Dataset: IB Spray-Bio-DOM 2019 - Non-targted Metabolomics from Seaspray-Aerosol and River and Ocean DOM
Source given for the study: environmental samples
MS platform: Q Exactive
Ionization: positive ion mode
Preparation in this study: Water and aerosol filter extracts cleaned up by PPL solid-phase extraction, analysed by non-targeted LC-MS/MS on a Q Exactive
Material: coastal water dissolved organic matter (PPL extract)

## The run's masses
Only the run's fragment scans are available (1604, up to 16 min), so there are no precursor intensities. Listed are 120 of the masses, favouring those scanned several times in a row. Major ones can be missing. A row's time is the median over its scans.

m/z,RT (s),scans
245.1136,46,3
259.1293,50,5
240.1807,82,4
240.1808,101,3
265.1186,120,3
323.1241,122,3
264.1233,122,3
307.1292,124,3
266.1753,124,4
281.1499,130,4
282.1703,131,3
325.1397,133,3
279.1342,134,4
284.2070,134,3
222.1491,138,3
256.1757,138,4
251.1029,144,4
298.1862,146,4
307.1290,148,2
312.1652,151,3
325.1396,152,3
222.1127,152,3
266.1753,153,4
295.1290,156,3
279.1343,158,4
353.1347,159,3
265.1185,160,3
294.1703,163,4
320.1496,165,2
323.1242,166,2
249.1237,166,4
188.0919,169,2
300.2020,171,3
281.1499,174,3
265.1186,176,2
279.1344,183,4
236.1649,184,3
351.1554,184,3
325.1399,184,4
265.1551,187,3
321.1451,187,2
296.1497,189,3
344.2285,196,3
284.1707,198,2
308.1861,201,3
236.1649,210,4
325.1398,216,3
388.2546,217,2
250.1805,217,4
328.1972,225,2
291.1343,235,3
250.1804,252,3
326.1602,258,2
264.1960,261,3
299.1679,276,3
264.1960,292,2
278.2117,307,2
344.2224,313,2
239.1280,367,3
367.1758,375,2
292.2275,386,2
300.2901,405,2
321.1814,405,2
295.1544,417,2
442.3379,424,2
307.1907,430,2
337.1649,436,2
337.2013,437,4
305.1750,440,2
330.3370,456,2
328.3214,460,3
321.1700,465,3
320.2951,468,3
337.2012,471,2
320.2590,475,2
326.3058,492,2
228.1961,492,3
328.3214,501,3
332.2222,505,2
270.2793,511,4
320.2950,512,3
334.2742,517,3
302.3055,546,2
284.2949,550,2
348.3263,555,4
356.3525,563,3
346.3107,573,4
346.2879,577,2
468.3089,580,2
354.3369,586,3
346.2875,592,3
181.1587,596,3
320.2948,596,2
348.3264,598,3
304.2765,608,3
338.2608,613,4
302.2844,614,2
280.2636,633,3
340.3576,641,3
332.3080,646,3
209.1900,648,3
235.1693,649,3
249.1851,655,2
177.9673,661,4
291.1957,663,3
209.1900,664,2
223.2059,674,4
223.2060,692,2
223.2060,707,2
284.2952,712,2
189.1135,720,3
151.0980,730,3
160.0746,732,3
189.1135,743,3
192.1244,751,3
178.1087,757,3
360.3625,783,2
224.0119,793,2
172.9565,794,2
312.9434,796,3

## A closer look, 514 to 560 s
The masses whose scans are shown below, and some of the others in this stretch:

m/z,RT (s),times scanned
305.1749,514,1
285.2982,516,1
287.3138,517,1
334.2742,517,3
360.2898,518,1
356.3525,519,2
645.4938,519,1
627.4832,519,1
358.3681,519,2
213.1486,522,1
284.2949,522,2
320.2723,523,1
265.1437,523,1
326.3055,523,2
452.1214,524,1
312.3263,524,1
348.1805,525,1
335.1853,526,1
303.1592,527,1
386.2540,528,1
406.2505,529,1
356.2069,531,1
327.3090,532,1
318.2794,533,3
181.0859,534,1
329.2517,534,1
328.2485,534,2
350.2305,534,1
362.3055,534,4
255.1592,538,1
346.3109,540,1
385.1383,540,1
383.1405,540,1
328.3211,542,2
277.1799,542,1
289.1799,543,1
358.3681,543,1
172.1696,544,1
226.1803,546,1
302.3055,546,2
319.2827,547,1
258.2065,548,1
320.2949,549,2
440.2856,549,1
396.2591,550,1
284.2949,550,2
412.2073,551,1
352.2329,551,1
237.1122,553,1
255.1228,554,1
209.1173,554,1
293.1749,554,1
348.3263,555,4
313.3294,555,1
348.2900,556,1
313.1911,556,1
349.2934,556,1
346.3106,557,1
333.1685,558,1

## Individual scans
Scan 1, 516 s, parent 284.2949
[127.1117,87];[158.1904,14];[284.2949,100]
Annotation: The ion is C18H38NO+.
Peaks:
  m/z 284.2949 precursor
  m/z 158.1904 C10H24N+
  m/z 127.1117 C8H15O+

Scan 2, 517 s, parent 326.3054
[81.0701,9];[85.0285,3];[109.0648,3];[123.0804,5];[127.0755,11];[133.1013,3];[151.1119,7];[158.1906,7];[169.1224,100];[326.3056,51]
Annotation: The ion is C20H40NO2+.
Peaks:
  m/z 326.3056 precursor
  m/z 169.1224 C10H17O2+
  m/z 158.1906 C10H24N+
  m/z 151.1119 C10H15O+
  m/z 127.0755 C7H11O2+
  m/z 123.0804 C8H11O+
  m/z 81.0701 C6H9+

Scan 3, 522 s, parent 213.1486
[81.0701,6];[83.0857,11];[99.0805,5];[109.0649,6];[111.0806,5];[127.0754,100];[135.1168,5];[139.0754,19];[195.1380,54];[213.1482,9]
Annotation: The ion is C12H21O3+.
Peaks:
  m/z 213.1482 precursor
  m/z 195.1380 C12H19O2+
  m/z 139.0754 C8H11O2+
  m/z 135.1168 C10H15+
  m/z 127.0754 C7H11O2+
  m/z 111.0806 C7H11O+
  m/z 109.0649 C7H9O+
  m/z 99.0805 C6H11O+
  m/z 83.0857 C6H11+
  m/z 81.0701 C6H9+

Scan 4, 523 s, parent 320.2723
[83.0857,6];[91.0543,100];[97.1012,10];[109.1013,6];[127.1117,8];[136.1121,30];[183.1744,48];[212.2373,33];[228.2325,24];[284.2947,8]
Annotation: Fragments with one fitting formula: 109.1013 C8H13+, 97.1012 C7H13+, 91.0543 C7H7+, 83.0857 C6H11+. Commonly read as 91.0543 (benzyl or tropylium), though other structures fit.

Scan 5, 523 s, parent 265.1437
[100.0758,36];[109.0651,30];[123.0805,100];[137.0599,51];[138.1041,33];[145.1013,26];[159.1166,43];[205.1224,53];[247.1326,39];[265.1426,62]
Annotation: The ion is C15H21O4+.
Peaks:
  m/z 265.1426 precursor
  m/z 247.1326 C15H19O3+
  m/z 205.1224 C13H17O2+
  m/z 159.1166 C12H15+
  m/z 145.1013 C11H13+
  m/z 137.0599 C8H9O2+
  m/z 123.0805 C8H11O+
  m/z 109.0651 C7H9O+

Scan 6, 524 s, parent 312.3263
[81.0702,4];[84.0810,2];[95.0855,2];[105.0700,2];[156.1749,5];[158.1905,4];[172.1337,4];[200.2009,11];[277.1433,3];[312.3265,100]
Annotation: Ion C20H42NO+, likely [M+H]+ of C20H41NO; structure open.
Peaks:
  m/z 312.3265 precursor
  m/z 200.2009 C12H26NO+
  m/z 158.1905 C10H24N+
  m/z 156.1749 C10H22N+
  m/z 95.0855 C7H11+
  m/z 84.0810 C5H10N+
  m/z 81.0702 C6H9+

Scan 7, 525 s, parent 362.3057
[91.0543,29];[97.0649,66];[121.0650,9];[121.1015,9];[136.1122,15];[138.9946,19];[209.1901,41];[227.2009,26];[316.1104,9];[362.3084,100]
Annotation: Candidate ion formulas, none certain: C23H40NO2+ 0.83. The first would be C23H39NO2 as [M+H]+. If C23H40NO2+: fragment formulas: 227.2009 C14H27O2+, 209.1901 C14H25O+, 136.1122 C9H14N+, 121.1015 C9H13+, 121.0650 C8H9O+, 97.0649 C6H9O+, 91.0543 C7H7+.

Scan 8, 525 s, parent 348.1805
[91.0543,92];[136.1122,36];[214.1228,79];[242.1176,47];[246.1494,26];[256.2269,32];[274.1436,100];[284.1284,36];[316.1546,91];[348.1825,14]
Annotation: Ion C19H26NO5+, likely [M+H]+ of C19H25NO5; structure open.
Peaks:
  m/z 348.1825 precursor
  m/z 316.1546 C18H22NO4+
  m/z 284.1284 C17H18NO3+
  m/z 274.1436 C16H20NO3+
  m/z 246.1494 C15H20NO2+
  m/z 242.1176 C15H16NO2+
  m/z 214.1228 C14H16NO+
  m/z 136.1122 C9H14N+
  m/z 91.0543 C7H7+

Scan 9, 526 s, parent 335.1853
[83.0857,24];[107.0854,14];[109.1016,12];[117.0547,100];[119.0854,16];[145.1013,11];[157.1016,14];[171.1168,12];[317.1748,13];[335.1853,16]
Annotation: The ion is C19H27O5+.
Peaks:
  m/z 335.1853 precursor
  m/z 317.1748 C19H25O4+
  m/z 171.1168 C13H15+
  m/z 157.1016 C12H13+
  m/z 145.1013 C11H13+
  m/z 119.0854 C9H11+
  m/z 117.0547 C5H9O3+
  m/z 109.1016 C8H13+
  m/z 107.0854 C8H11+
  m/z 83.0857 C6H11+

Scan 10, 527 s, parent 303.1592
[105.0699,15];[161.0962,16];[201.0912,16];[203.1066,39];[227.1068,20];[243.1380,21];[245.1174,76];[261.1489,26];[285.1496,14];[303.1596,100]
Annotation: The ion is C18H23O4+.
Peaks:
  m/z 303.1596 precursor
  m/z 285.1496 C18H21O3+
  m/z 261.1489 C16H21O3+
  m/z 245.1174 C15H17O3+
  m/z 243.1380 C16H19O2+
  m/z 227.1068 C15H15O2+
  m/z 203.1066 C13H15O2+
  m/z 201.0912 C13H13O2+
  m/z 161.0962 C11H13O+
  m/z 105.0699 C8H9+

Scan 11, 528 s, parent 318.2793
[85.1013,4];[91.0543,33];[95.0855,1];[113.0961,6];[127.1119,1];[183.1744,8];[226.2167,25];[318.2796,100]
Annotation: The ion is C21H36NO+. Class: Benzene and substituted derivatives.
Peaks:
  m/z 318.2796 precursor
  m/z 226.2167 C14H28NO+
  m/z 183.1744 C12H23O+
  m/z 113.0961 C7H13O+
  m/z 91.0543 C7H7+
  m/z 85.1013 C6H13+

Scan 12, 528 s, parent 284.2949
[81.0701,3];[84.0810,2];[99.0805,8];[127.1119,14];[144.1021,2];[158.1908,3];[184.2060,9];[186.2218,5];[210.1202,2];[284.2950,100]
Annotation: The ion is C18H38NO+.
Peaks:
  m/z 284.2950 precursor
  m/z 186.2218 C12H28N+
  m/z 184.2060 C12H26N+
  m/z 158.1908 C10H24N+
  m/z 127.1119 C8H15O+
  m/z 99.0805 C6H11O+
  m/z 84.0810 C5H10N+
  m/z 81.0701 C6H9+

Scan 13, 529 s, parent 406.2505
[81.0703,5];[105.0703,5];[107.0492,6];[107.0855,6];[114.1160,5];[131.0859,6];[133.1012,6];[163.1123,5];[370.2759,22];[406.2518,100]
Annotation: Fragments with one fitting formula: 163.1123 C11H15O+, 133.1012 C10H13+, 131.0859 C10H11+, 107.0855 C8H11+, 107.0492 C7H7O+, 105.0703 C8H9+, 81.0703 C6H9+.

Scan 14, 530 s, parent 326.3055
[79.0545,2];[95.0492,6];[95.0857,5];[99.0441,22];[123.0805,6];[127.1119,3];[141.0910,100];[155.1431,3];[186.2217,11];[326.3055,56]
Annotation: The ion is C20H40NO2+.
Peaks:
  m/z 326.3055 precursor
  m/z 186.2217 C12H28N+
  m/z 141.0910 C8H13O2+
  m/z 123.0805 C8H11O+
  m/z 99.0441 C5H7O2+
  m/z 95.0857 C7H11+
  m/z 95.0492 C6H7O+

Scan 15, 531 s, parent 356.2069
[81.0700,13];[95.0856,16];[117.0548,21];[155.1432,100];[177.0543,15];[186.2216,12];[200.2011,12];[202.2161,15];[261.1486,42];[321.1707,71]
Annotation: Ion C18H30NO6+, likely [M+NH4]+ of C18H26O6; structure open.
Peaks:
  m/z 321.1707 C18H25O5+
  m/z 261.1486 C16H21O3+
  m/z 200.2011 C12H26NO+
  m/z 177.0543 C10H9O3+
  m/z 155.1432 C10H19O+
  m/z 117.0548 C5H9O3+
  m/z 95.0856 C7H11+
  m/z 81.0700 C6H9+

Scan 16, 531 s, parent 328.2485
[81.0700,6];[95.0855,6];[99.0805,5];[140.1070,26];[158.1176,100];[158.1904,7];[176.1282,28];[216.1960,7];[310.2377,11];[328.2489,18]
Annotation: C18H33NO4, [M+H]+: CC(C)CC1NC(=O)CCCCCCCC(C)OC(=O)CC1O or an isomer (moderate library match).
Peaks:
  m/z 328.2489 precursor
  m/z 310.2377 C18H32NO3+
  m/z 176.1282 C8H18NO3+
  m/z 158.1176 C8H16NO2+
  m/z 140.1070 C8H14NO+

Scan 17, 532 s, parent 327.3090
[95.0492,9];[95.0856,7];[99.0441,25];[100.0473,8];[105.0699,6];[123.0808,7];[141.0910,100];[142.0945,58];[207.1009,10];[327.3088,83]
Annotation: The ion is C20H40NO2+. What was isolated is the M+1 isotope of that ion.

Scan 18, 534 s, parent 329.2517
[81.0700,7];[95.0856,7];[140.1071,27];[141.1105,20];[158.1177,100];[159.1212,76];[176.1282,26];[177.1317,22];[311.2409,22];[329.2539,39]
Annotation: Likely CC(C)CC1NC(=O)CCCCCCCC(C)OC(=O)CC1O or a close isomer (C18H33NO4, [M+H]+). What was isolated is the M+1 isotope of that ion.

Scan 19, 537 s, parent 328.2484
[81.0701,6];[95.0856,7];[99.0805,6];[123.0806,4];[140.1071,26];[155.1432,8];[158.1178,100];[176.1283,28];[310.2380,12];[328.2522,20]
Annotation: Level 3: C18H33NO4 | [M+H]+ | CC(C)CC1NC(=O)CCCCCCCC(C)OC(=O)CC1O or isomer.
Peaks:
  m/z 328.2522 precursor
  m/z 310.2380 C18H32NO3+
  m/z 176.1283 C8H18NO3+
  m/z 158.1178 C8H16NO2+
  m/z 140.1071 C8H14NO+
  m/z 123.0806 C8H11O+

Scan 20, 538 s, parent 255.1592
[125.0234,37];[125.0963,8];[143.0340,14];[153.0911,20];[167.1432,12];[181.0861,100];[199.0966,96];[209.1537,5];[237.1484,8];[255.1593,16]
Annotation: The ion is C14H23O4+.
Peaks:
  m/z 255.1593 precursor
  m/z 237.1484 C14H21O3+
  m/z 209.1537 C13H21O2+
  m/z 199.0966 C10H15O4+
  m/z 181.0861 C10H13O3+
  m/z 167.1432 C11H19O+
  m/z 153.0911 C9H13O2+
  m/z 143.0340 C6H7O4+
  m/z 125.0963 C8H13O+
  m/z 125.0234 C6H5O3+

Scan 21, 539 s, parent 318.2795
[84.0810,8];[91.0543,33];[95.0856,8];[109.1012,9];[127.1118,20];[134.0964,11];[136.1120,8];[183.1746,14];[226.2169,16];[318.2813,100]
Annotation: The ion is C21H36NO+.
Peaks:
  m/z 318.2813 precursor
  m/z 226.2169 C14H28NO+
  m/z 183.1746 C12H23O+
  m/z 136.1120 C9H14N+
  m/z 134.0964 C9H12N+
  m/z 127.1118 C8H15O+
  m/z 109.1012 C8H13+
  m/z 95.0856 C7H11+
  m/z 91.0543 C7H7+
  m/z 84.0810 C5H10N+

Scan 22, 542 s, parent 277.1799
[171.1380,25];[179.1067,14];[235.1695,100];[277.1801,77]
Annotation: The ion is C17H25O3+.
Peaks:
  m/z 277.1801 precursor
  m/z 235.1695 C15H23O2+
  m/z 179.1067 C11H15O2+
  m/z 171.1380 C10H19O2+

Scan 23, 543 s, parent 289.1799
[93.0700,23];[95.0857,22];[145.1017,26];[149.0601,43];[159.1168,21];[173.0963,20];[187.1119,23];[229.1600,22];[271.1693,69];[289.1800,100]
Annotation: The ion is C18H25O3+.
Peaks:
  m/z 289.1800 precursor
  m/z 271.1693 C18H23O2+
  m/z 187.1119 C13H15O+
  m/z 173.0963 C12H13O+
  m/z 159.1168 C12H15+
  m/z 149.0601 C9H9O2+
  m/z 145.1017 C11H13+
  m/z 95.0857 C7H11+
  m/z 93.0700 C7H9+

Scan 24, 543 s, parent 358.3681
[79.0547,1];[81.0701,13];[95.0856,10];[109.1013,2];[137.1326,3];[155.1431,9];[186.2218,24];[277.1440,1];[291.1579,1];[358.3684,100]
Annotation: Best ion formula, uncertain: C22H48NO2+.
Peaks:
  m/z 358.3684 precursor
  m/z 186.2218 C12H28N+
  m/z 155.1431 C10H19O+
  m/z 137.1326 C10H17+
  m/z 109.1013 C8H13+
  m/z 95.0856 C7H11+
  m/z 81.0701 C6H9+
  m/z 79.0547 C6H7+

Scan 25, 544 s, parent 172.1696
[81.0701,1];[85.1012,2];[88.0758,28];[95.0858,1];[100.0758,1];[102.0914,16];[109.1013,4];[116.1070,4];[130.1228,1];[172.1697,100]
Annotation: Ion C10H22NO+, likely [M+H]+ of C10H21NO; structure open.
Candidates for C10H21NO [M+H]+, with the chance of each:
  Decanamide, CCCCCCCCCC(N)=O (0.20)
  other (0.80)
Peaks:
  m/z 172.1697 precursor
  m/z 116.1070 C6H14NO+
  m/z 109.1013 C8H13+
  m/z 102.0914 C5H12NO+
  m/z 95.0858 C7H11+
  m/z 88.0758 C4H10NO+
  m/z 85.1012 C6H13+

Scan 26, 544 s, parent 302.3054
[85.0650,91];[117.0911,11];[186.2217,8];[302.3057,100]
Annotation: Best ion formula, uncertain: C18H40NO2+.
Peaks:
  m/z 302.3057 precursor
  m/z 186.2217 C12H28N+
  m/z 117.0911 C6H13O2+
  m/z 85.0650 C5H9O+

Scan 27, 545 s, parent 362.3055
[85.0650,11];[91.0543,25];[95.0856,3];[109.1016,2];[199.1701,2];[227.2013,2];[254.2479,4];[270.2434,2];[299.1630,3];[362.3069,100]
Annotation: The ion is C23H40NO2+. Class: Benzene and substituted derivatives.
Peaks:
  m/z 362.3069 precursor
  m/z 270.2434 C16H32NO2+
  m/z 254.2479 C16H32NO+
  m/z 227.2013 C14H27O2+
  m/z 199.1701 C12H23O2+
  m/z 109.1016 C8H13+
  m/z 95.0856 C7H11+
  m/z 91.0543 C7H7+
  m/z 85.0650 C5H9O+

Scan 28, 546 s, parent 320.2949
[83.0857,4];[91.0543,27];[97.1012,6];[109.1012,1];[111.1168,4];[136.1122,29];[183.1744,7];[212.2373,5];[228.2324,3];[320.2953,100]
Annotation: Ion C21H38NO+, likely [M]+ of C21H38NO; structure open. Class: Benzene and substituted derivatives.
Peaks:
  m/z 320.2953 precursor
  m/z 228.2324 C14H30NO+
  m/z 212.2373 C14H30N+
  m/z 183.1744 C12H23O+
  m/z 136.1122 C9H14N+
  m/z 111.1168 C8H15+
  m/z 109.1012 C8H13+
  m/z 97.1012 C7H13+
  m/z 91.0543 C7H7+
  m/z 83.0857 C6H11+

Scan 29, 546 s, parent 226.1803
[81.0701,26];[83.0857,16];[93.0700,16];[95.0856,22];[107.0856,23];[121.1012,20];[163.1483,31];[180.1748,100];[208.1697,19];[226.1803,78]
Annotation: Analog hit: Brassylic acid | O=C(O)CCCCCCCCCCCC(=O)O | [M+H-H2O]+ | delta -0.9840 | +HN -O. Ion formula C13H24NO2+. Reads as O replaced by NH (such as acid to amide). The link is tentative.
Peaks:
  m/z 226.1803 precursor
  m/z 208.1697 C13H22NO+
  m/z 180.1748 C12H22N+
  m/z 163.1483 C12H19+
  m/z 121.1012 C9H13+
  m/z 107.0856 C8H11+
  m/z 95.0856 C7H11+
  m/z 93.0700 C7H9+
  m/z 83.0857 C6H11+
  m/z 81.0701 C6H9+

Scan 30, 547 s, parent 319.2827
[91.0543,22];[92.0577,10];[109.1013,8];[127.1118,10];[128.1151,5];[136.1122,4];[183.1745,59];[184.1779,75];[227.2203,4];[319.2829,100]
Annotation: Best ion formula, uncertain: C21H36NO+. What was isolated is the M+1 isotope of that ion.

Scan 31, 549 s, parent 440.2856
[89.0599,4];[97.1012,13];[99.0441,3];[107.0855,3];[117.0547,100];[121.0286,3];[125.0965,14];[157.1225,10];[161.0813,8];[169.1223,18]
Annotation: Ion C20H42NO9+, likely [M+NH4]+ of C20H38O9; structure open.
Peaks:
  m/z 169.1223 C10H17O2+
  m/z 161.0813 C7H13O4+
  m/z 157.1225 C9H17O2+
  m/z 125.0965 C8H13O+
  m/z 117.0547 C5H9O3+
  m/z 97.1012 C7H13+

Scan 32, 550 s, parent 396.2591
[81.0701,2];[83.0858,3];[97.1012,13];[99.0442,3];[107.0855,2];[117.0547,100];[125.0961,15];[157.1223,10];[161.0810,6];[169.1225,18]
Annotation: Ion C18H38NO8+, likely [M+NH4]+ of C18H34O8; structure open.
Peaks:
  m/z 169.1225 C10H17O2+
  m/z 161.0810 C7H13O4+
  m/z 157.1223 C9H17O2+
  m/z 125.0961 C8H13O+
  m/z 117.0547 C5H9O3+
  m/z 97.1012 C7H13+

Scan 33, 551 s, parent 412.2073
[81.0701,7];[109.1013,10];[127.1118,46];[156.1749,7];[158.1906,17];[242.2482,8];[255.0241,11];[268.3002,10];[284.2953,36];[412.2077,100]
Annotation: Fragments with one fitting formula: 158.1906 C10H24N+, 156.1749 C10H22N+, 127.1118 C8H15O+, 109.1013 C8H13+, 81.0701 C6H9+.

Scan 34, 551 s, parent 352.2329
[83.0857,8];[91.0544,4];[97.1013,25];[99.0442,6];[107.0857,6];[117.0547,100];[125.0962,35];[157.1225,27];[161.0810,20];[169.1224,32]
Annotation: Ion C16H34NO7+, likely [M+NH4]+ of C16H30O7; structure open.
Peaks:
  m/z 169.1224 C10H17O2+
  m/z 161.0810 C7H13O4+
  m/z 157.1225 C9H17O2+
  m/z 125.0962 C8H13O+
  m/z 117.0547 C5H9O3+
  m/z 107.0857 C8H11+
  m/z 99.0442 C5H7O2+
  m/z 97.1013 C7H13+
  m/z 91.0544 C7H7+
  m/z 83.0857 C6H11+

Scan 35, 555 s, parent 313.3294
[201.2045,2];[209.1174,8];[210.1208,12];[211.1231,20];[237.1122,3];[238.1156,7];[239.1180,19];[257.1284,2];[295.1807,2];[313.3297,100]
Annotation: Unassigned.

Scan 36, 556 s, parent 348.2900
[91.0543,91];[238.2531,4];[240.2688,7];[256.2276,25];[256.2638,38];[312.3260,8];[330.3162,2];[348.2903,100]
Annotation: The ion is C22H38NO2+.
Peaks:
  m/z 348.2903 precursor
  m/z 256.2638 C16H34NO+
  m/z 256.2276 C15H30NO2+
  m/z 240.2688 C16H34N+
  m/z 238.2531 C16H32N+
  m/z 91.0543 C7H7+

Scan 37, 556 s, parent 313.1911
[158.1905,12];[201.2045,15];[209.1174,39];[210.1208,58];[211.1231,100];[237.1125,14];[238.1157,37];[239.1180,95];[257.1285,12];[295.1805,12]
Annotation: Precursor loses H2O to 295.1805, C4H8 to 257.1285. Fragments with one fitting formula: 158.1905 C10H24N+.

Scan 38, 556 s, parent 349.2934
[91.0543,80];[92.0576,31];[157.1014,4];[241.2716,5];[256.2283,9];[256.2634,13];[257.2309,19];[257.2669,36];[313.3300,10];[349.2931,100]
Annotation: Ion C22H38NO2+, likely [M]+ of C22H38NO2; structure open. What was isolated is the M+1 isotope of that ion.

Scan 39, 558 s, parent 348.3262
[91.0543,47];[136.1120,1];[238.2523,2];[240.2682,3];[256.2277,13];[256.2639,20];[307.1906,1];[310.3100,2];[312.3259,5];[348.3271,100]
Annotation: The ion is C23H42NO+. Class: Benzene and substituted derivatives.
Peaks:
  m/z 348.3271 precursor
  m/z 256.2639 C16H34NO+
  m/z 240.2682 C16H34N+
  m/z 91.0543 C7H7+

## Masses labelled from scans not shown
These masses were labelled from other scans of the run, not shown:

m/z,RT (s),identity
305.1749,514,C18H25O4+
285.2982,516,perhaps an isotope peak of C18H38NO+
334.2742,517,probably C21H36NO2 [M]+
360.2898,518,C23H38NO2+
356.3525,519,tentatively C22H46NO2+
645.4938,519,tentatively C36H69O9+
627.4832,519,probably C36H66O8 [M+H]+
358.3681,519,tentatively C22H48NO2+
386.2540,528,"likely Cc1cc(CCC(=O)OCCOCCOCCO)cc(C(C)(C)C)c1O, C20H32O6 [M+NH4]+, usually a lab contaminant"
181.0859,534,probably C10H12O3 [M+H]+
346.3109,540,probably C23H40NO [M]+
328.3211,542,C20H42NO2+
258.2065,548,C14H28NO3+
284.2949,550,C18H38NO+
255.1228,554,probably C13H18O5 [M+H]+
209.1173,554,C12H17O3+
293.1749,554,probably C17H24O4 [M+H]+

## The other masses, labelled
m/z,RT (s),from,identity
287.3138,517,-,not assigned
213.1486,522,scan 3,C12H21O3+
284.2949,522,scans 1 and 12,C18H38NO+
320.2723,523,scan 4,not assigned
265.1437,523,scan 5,C15H21O4+
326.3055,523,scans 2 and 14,C20H40NO2+
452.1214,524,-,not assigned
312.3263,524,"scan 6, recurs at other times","probably C20H41NO [M+H]+ (perhaps background, or a peak's tail)"
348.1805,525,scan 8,probably C19H25NO5 [M+H]+
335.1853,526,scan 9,C19H27O5+
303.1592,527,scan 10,C18H23O4+
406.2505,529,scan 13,not assigned
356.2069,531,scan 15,probably C18H26O6 [M+NH4]+
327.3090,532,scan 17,perhaps an isotope peak of C20H40NO2+
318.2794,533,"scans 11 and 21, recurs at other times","C21H36NO+ (perhaps background, or a peak's tail)"
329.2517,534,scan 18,perhaps an isotope peak of C18H34NO4+
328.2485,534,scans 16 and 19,"tentatively CC(C)CC1NC(=O)CCCCCCCC(C)OC(=O)CC1O or an isomer, C18H33NO4 [M+H]+"
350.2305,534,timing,probably [M+Na]+ of the molecule that gives 328.2485 (tentatively CC(C)CC1NC(=O)CCCCCCCC(C)OC(=O)CC1O or an isomer)
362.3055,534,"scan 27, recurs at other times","C23H40NO2+ (perhaps background, or a peak's tail)"
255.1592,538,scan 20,C14H23O4+
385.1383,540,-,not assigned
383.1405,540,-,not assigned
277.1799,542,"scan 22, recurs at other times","C17H25O3+ (perhaps background, or a peak's tail)"
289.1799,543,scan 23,C18H25O3+
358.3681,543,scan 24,tentatively C22H48NO2+
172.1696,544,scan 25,probably C10H21NO [M+H]+
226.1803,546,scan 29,C13H24NO2+
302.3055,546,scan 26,tentatively C18H40NO2+
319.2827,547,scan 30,perhaps an isotope peak of C21H36NO+
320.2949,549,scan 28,probably C21H38NO [M]+
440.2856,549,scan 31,probably C20H38O9 [M+NH4]+
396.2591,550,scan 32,probably C18H34O8 [M+NH4]+
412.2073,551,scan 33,not assigned
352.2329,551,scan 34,probably C16H30O7 [M+NH4]+
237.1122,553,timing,probably [M+H-H2O]+ of the molecule that gives 255.1228 (C13H18O5)
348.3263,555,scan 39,C23H42NO+
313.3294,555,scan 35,not assigned
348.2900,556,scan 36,C22H38NO2+
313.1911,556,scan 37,not assigned
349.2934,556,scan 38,perhaps an isotope peak of C22H38NO2+
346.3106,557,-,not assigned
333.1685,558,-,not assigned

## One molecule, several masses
- At 534 s, 2 masses probably come from one molecule, tentatively CC(C)CC1NC(=O)CCCCCCCC(C)OC(=O)CC1O or an isomer (C18H33NO4): 328.2485 [M+H]+ and 350.2305 [M+Na]+.
- At 554 s, 2 masses probably come from one molecule, C13H18O5: 255.1228 [M+H]+ and 237.1122 [M+H-H2O]+.